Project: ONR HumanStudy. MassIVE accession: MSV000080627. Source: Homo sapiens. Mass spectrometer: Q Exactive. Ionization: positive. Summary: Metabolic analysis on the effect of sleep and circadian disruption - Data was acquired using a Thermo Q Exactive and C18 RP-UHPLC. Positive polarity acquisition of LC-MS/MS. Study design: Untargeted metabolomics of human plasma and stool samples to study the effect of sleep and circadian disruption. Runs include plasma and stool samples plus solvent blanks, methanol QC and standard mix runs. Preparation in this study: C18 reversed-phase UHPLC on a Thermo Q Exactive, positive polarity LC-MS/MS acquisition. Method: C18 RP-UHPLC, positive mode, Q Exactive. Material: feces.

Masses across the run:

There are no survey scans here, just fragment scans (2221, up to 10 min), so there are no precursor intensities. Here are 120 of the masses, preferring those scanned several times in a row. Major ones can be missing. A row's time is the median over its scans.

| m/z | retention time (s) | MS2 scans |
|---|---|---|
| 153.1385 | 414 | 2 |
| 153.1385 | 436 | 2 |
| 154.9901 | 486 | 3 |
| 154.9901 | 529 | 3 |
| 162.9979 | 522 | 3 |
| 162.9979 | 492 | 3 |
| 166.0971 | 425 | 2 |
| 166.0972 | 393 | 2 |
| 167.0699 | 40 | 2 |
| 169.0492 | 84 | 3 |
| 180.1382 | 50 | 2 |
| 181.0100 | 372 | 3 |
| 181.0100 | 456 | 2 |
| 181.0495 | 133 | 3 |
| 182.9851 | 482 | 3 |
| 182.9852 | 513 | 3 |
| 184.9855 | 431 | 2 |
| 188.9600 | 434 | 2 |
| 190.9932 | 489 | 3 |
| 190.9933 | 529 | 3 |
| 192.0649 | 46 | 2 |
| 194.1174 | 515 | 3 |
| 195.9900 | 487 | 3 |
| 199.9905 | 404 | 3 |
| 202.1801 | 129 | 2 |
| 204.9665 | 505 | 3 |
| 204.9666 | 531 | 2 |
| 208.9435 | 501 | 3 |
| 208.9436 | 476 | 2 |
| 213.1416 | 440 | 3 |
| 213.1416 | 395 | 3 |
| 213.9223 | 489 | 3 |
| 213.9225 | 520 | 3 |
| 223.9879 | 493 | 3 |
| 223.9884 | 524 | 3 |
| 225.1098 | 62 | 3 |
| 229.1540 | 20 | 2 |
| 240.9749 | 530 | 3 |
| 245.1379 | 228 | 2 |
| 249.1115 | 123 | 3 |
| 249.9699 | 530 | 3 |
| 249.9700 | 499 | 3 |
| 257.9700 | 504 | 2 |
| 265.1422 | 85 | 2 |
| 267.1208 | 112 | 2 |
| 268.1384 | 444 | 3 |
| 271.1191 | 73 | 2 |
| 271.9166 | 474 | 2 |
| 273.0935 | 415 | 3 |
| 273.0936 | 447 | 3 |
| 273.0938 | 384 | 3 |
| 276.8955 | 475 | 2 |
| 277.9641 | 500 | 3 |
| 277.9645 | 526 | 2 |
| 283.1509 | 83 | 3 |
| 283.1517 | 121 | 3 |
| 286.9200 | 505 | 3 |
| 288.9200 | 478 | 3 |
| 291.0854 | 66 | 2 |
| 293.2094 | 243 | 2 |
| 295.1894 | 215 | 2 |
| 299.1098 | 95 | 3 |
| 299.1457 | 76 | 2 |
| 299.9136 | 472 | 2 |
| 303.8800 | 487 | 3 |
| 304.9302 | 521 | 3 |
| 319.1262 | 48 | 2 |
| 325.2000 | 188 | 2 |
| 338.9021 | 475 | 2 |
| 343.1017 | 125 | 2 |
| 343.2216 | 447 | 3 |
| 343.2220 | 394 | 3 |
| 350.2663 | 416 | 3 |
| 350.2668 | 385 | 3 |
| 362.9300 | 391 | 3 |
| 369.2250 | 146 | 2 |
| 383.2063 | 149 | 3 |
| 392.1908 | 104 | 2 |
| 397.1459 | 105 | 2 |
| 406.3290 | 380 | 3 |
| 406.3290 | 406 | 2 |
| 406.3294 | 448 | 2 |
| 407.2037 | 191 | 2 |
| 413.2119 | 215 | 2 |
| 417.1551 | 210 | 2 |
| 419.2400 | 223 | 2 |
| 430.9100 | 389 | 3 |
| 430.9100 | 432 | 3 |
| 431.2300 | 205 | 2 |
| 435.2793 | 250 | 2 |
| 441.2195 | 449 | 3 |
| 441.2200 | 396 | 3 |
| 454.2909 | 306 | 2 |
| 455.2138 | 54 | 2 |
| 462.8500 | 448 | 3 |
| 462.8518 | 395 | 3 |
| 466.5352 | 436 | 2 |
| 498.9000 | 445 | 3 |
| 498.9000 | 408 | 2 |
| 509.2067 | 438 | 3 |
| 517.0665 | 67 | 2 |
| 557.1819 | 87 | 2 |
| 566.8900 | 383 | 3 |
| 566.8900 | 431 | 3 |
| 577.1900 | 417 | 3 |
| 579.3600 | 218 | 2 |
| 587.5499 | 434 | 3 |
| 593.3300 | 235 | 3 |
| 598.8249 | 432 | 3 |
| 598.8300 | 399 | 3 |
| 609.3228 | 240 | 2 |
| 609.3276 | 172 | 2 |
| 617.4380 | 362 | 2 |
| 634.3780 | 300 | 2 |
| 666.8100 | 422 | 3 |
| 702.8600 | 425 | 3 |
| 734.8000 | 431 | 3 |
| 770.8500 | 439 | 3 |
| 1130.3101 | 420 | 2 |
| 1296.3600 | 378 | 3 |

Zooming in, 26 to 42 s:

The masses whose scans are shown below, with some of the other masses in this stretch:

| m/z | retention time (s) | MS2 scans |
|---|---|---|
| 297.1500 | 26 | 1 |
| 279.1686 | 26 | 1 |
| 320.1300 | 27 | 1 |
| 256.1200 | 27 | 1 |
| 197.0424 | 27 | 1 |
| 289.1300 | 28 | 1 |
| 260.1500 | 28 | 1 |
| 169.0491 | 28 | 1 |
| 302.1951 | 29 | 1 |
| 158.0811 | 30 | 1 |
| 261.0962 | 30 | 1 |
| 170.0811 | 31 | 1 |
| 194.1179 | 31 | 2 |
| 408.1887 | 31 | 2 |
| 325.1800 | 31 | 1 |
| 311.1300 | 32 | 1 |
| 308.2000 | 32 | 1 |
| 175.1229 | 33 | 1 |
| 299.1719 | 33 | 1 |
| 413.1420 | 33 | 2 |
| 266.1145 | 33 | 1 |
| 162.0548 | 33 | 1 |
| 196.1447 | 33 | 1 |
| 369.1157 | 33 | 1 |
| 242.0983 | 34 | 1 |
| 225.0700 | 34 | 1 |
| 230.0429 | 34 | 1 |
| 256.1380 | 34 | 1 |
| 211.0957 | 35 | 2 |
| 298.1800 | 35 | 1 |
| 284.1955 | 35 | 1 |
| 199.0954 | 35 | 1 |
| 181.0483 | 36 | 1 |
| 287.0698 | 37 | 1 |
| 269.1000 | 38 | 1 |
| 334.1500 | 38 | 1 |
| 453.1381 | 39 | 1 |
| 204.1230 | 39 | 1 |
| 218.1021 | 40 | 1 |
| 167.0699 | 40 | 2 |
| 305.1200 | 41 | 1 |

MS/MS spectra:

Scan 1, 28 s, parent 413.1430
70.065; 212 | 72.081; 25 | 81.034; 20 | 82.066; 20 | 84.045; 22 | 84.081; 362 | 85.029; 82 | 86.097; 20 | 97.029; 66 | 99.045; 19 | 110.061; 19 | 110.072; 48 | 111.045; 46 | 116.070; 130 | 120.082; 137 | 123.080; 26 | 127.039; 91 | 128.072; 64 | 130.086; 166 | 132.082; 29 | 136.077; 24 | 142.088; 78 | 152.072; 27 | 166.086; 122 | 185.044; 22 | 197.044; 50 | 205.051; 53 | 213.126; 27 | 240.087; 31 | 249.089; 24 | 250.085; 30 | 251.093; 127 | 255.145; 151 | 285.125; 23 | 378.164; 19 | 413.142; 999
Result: Precursor loses C6H10O5 to 251.093. Low-mass fragments fit 152.072 C8H10NO2+, 132.082 C9H10N+, 116.070 C5H10NO2+, 111.045 C6H7O2+, 110.061 C6H8NO+, 99.045 C5H7O2+, 97.029 C5H5O2+, 86.097 C5H12N+, 85.029 C4H5O2+, 84.081 C5H10N+, 84.045 C4H6NO+, 82.066 C5H8N+, 81.034 C5H5O+, 72.081 C4H10N+, 70.065 C4H8N+.

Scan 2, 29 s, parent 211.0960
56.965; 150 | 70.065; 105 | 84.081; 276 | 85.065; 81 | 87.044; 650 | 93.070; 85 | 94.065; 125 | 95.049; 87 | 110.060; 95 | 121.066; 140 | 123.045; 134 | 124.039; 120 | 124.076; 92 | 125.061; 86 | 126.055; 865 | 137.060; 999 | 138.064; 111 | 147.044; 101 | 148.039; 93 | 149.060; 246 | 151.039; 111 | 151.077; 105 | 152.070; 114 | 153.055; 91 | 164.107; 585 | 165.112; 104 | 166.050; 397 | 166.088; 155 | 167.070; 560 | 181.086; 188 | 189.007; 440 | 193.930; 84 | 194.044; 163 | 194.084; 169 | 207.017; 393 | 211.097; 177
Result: Precursor loses CH2O to 181.086. Low-mass fragments fit 94.065 C6H8N+, 93.070 C7H9+, 87.044 C4H7O2+, 70.065 C4H8N+.

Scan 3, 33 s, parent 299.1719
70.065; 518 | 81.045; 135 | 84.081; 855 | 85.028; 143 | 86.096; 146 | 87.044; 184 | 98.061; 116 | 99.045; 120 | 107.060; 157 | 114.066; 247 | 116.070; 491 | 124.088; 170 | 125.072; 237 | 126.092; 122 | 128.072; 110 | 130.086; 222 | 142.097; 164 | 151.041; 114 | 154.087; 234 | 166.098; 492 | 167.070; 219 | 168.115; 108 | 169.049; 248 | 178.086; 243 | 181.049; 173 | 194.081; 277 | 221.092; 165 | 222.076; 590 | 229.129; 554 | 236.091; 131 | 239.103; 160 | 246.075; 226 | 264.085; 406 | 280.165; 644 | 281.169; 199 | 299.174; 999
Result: Low-mass fragments fit 128.072 C6H10NO2+, 126.092 C7H12NO+, 125.072 C6H9N2O+, 116.070 C5H10NO2+, 107.060 C6H7N2+, 99.045 C5H7O2+, 98.061 C5H8NO+, 87.044 C4H7O2+, 86.096 C5H12N+, 85.028 C4H5O2+, 84.081 C5H10N+, 81.045 C4H5N2+, 70.065 C4H8N+.

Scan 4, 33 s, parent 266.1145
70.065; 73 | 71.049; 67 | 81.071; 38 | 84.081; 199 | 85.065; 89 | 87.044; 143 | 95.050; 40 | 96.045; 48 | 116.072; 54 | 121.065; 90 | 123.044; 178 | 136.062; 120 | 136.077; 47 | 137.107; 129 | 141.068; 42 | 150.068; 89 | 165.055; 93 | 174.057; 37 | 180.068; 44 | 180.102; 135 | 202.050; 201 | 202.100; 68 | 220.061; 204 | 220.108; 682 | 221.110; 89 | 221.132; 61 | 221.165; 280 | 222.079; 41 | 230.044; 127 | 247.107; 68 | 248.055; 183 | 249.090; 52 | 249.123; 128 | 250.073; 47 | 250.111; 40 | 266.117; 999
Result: Precursor loses CH2O2 to 220.108, CH2O2 + H2O to 202.100. Low-mass fragments fit 137.107 C8H13N2+, 96.045 C5H6NO+, 95.050 C6H7O+, 87.044 C4H7O2+, 84.081 C5H10N+, 81.071 C6H9+, 70.065 C4H8N+.

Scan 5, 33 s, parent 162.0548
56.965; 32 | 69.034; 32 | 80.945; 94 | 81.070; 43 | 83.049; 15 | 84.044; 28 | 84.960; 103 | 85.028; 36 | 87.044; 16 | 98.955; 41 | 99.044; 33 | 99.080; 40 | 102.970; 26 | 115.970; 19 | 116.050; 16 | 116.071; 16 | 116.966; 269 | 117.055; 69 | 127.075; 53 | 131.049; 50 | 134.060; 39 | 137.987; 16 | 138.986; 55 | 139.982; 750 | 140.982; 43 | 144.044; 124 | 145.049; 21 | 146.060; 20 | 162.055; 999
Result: Best ion formula, uncertain: C9H8NO2+. May be an in-source fragment.

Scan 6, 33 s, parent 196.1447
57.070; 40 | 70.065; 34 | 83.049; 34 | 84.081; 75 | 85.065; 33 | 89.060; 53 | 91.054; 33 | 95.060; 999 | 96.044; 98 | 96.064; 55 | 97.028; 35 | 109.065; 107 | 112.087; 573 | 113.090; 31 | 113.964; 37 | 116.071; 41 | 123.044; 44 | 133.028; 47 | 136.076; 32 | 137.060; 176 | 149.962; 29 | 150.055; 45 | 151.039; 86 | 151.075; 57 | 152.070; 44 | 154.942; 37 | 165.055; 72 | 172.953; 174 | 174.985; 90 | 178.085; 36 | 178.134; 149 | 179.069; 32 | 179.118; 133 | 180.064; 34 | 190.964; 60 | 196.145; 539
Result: C10H18N3O+; most likely C10H17N3O as [M+H]+. No structure assigned. Likely class: Fatty Acyls.
Annotated peaks: 196.145 C10H18N3O+ (precursor); 179.118 C10H15N2O+; 178.134 C10H16N3+; 112.087 C5H10N3+; 109.065 C7H9O+; 96.044 C5H6NO+; 95.060 C5H7N2+; 84.081 C5H10N+; 57.070 C4H9+

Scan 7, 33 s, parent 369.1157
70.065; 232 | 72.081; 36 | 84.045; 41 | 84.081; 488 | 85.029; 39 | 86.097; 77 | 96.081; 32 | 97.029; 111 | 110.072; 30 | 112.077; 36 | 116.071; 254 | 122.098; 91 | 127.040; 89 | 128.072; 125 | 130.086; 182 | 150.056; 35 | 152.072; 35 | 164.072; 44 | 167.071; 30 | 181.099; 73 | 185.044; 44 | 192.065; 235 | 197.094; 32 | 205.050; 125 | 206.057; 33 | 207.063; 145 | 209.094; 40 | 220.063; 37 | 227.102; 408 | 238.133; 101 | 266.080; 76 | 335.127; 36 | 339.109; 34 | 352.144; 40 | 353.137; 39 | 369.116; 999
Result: Precursor loses C6H10O5 to 207.063. Low-mass fragments fit 116.071 C5H10NO2+, 112.077 C6H10NO+, 97.029 C5H5O2+, 96.081 C6H10N+, 86.097 C5H12N+, 85.029 C4H5O2+, 84.081 C5H10N+, 84.045 C4H6NO+, 72.081 C4H10N+, 70.065 C4H8N+.

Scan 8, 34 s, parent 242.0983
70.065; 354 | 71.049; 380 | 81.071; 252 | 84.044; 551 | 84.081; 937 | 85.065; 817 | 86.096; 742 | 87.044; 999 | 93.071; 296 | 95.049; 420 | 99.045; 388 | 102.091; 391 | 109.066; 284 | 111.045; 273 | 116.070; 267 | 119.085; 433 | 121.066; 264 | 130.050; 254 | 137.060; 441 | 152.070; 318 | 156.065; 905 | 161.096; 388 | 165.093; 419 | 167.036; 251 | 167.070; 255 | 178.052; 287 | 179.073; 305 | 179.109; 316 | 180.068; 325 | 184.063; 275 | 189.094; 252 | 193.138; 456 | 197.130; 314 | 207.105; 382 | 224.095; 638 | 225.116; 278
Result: Low-mass fragments fit 130.050 C5H8NO3+, 116.070 C5H10NO2+, 111.045 C6H7O2+, 109.066 C7H9O+, 99.045 C5H7O2+, 93.071 C7H9+, 87.044 C4H7O2+, 86.096 C5H12N+, 84.081 C5H10N+, 84.044 C4H6NO+, 81.071 C6H9+, 70.065 C4H8N+.

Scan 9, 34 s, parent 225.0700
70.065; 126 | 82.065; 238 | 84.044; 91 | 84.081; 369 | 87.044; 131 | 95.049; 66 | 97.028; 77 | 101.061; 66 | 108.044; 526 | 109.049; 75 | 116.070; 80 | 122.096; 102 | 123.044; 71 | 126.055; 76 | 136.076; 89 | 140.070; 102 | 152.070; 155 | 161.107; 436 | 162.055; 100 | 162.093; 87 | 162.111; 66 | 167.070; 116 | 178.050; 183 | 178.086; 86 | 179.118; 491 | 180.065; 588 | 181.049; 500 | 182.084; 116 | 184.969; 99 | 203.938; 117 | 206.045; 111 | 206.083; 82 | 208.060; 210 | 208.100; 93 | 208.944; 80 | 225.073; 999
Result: Low-mass fragments fit 161.107 C10H13N2+, 122.096 C8H12N+, 87.044 C4H7O2+, 84.081 C5H10N+, 84.044 C4H6NO+, 82.065 C5H8N+, 70.065 C4H8N+.

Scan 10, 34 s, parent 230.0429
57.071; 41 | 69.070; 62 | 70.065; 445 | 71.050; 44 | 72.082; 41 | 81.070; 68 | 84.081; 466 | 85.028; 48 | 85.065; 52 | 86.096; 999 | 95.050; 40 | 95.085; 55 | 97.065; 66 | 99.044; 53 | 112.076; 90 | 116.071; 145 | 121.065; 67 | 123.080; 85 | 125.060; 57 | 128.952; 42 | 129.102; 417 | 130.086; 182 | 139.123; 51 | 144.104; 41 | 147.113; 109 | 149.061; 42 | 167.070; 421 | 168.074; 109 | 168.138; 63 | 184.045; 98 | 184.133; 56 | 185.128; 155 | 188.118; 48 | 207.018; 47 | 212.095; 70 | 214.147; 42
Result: The ion is C10H9NNaO4+. This ion alone may not settle the call. Much of the strong signal is not assigned to this ion.

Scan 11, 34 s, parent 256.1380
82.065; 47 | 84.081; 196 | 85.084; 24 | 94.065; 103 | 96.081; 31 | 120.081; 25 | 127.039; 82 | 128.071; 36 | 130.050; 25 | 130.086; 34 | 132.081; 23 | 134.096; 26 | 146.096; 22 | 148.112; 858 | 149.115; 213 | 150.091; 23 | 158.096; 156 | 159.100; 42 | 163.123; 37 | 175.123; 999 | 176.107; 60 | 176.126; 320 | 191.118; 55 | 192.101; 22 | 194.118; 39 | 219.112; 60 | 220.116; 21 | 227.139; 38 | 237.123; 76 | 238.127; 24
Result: Best ion formula, uncertain: C12H19N2O4+. The selected precursor is its M+1 isotope peak.

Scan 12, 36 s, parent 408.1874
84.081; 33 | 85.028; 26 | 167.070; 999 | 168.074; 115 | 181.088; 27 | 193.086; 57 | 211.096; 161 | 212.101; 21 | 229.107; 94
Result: [M+NH4]+ of C17H26O10; a weak lead is COc1cc(CC(O)CO)cc(OC)c1OC1OC(CO)C(O)C(O)C1O or something close to it.
Annotated peaks: 229.107 C11H17O5+; 211.096 C11H15O4+; 193.086 C11H13O3+; 167.070 C9H11O3+

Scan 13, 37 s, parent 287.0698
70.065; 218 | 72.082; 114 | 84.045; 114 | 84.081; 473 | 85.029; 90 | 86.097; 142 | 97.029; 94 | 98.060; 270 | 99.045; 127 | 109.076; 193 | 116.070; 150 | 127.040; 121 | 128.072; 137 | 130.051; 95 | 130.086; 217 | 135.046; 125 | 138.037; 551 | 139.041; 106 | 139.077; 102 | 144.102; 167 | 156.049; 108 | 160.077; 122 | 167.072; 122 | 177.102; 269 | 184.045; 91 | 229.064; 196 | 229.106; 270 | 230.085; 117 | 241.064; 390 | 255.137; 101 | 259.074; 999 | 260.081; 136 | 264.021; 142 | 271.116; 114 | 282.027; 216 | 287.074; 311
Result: Precursor loses CO to 259.074, CH2O2 to 241.064. Low-mass fragments fit 116.070 C5H10NO2+, 109.076 C6H9N2+, 99.045 C5H7O2+, 97.029 C5H5O2+, 86.097 C5H12N+, 85.029 C4H5O2+, 84.081 C5H10N+, 84.045 C4H6NO+, 72.082 C4H10N+, 70.065 C4H8N+. Ranked ion formulas (unconfirmed): C11H15N2O5S+, score 0.46.

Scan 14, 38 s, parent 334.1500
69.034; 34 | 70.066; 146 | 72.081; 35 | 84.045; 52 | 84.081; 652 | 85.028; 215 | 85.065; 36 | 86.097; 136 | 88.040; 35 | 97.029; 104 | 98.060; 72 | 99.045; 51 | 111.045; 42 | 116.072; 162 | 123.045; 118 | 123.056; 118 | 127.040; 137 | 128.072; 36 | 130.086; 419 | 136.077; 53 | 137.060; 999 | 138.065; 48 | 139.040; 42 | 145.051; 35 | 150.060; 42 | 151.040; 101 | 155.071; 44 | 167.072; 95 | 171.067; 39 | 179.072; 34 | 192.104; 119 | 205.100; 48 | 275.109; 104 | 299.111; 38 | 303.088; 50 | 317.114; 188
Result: The ion is C14H24NO8+.
Annotated peaks: 155.071 C8H11O3+; 151.040 C8H7O3+; 137.060 C8H9O2+; 111.045 C6H7O2+; 99.045 C5H7O2+; 97.029 C5H5O2+; 85.028 C4H5O2+

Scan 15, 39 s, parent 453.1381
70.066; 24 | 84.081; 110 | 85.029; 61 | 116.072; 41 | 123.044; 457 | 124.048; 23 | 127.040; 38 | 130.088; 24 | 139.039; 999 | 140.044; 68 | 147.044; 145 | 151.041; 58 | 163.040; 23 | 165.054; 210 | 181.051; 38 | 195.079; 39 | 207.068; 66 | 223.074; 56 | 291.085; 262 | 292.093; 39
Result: [M+H]+, C21H24O11, OCC1OC(OC2Cc3c(O)cc(O)cc3OC2c2ccc(O)c(O)c2)C(O)C(O)C1O, Catechin 3-O-glucose [level 2] Regioisomers cannot be ruled out by MS2.
Annotated peaks: 291.085 C15H15O6+; 165.054 C9H9O3+; 147.044 C9H7O2+; 139.039 C7H7O3+; 127.040 C6H7O3+; 123.044 C7H7O2+; 85.029 C4H5O2+

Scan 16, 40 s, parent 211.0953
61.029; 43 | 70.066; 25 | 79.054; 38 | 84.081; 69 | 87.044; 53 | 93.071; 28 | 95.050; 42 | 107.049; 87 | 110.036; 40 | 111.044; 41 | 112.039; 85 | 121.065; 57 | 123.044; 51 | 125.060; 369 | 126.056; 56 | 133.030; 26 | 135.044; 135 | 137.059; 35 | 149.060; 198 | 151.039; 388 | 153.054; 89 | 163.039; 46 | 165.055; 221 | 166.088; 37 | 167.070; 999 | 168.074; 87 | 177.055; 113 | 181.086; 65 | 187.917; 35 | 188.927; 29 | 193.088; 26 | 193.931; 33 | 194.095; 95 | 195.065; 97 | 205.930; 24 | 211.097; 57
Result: Best ion formula, uncertain: C11H15O4+. May be an in-source fragment.
Annotated peaks: 211.097 C11H15O4+ (precursor); 195.065 C10H11O4+; 181.086 C10H13O3+; 177.055 C10H9O3+; 167.070 C9H11O3+; 165.055 C9H9O3+; 163.039 C9H7O3+; 153.054 C8H9O3+; 151.039 C8H7O3+; 149.060 C9H9O2+; 135.044 C8H7O2+; 125.060 C7H9O2+; 123.044 C7H7O2+; 121.065 C8H9O+; 111.044 C6H7O2+; 107.049 C7H7O+; 95.050 C6H7O+; 87.044 C4H7O2+; 61.029 C2H5O2+

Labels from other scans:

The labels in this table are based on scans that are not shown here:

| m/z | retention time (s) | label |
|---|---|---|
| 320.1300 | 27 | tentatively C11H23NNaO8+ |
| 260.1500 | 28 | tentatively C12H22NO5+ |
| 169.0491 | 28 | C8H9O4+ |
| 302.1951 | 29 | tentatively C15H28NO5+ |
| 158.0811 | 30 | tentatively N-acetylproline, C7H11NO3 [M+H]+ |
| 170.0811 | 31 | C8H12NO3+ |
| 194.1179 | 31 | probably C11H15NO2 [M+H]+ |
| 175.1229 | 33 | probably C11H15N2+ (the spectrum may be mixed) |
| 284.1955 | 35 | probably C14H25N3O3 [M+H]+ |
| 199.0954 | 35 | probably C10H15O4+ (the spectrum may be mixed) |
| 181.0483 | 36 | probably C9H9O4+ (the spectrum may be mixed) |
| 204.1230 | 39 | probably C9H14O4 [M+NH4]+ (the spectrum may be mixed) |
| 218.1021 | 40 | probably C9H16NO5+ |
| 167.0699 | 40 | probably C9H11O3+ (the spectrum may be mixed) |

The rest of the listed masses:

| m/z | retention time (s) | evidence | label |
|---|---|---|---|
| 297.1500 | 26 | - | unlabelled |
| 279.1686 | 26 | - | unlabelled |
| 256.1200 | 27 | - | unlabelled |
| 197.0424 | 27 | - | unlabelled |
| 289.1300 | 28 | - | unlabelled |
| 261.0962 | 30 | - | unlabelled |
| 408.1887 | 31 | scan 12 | tentatively COc1cc(CC(O)CO)cc(OC)c1OC1OC(CO)C(O)C(O)C1O or an isomer, C17H26O10 [M+NH4]+ |
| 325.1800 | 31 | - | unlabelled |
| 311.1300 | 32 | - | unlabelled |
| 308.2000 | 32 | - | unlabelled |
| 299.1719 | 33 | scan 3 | unlabelled |
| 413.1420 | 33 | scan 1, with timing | probably [M+Na]+ of the molecule that gives 408.1887 (tentatively COc1cc(CC(O)CO)cc(OC)c1OC1OC(CO)C(O)C(O)C1O or an isomer) |
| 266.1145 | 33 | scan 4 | unlabelled |
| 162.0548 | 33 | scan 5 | tentatively C9H8NO2+ |
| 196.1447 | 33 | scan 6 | probably C10H17N3O [M+H]+ |
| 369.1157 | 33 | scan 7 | unlabelled |
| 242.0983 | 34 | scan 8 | unlabelled |
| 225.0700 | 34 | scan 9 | unlabelled |
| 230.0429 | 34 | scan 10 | probably C10H9NNaO4+ (the spectrum may be mixed) |
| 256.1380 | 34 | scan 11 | perhaps an isotope peak of C12H19N2O4+ |
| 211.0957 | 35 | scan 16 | tentatively C11H15O4+ |
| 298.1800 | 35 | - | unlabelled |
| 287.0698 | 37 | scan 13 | unlabelled |
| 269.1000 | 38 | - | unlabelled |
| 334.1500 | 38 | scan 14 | C14H24NO8+ |
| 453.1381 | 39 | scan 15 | putatively Catechin 3-O-glucose or an isomer, C21H24O11 [M+H]+ |
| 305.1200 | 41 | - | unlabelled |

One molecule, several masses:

- At 31 s, 2 masses probably come from one molecule, tentatively COc1cc(CC(O)CO)cc(OC)c1OC1OC(CO)C(O)C(O)C1O or an isomer (C17H26O10): 408.1887 [M+NH4]+ and 413.1420 [M+Na]+.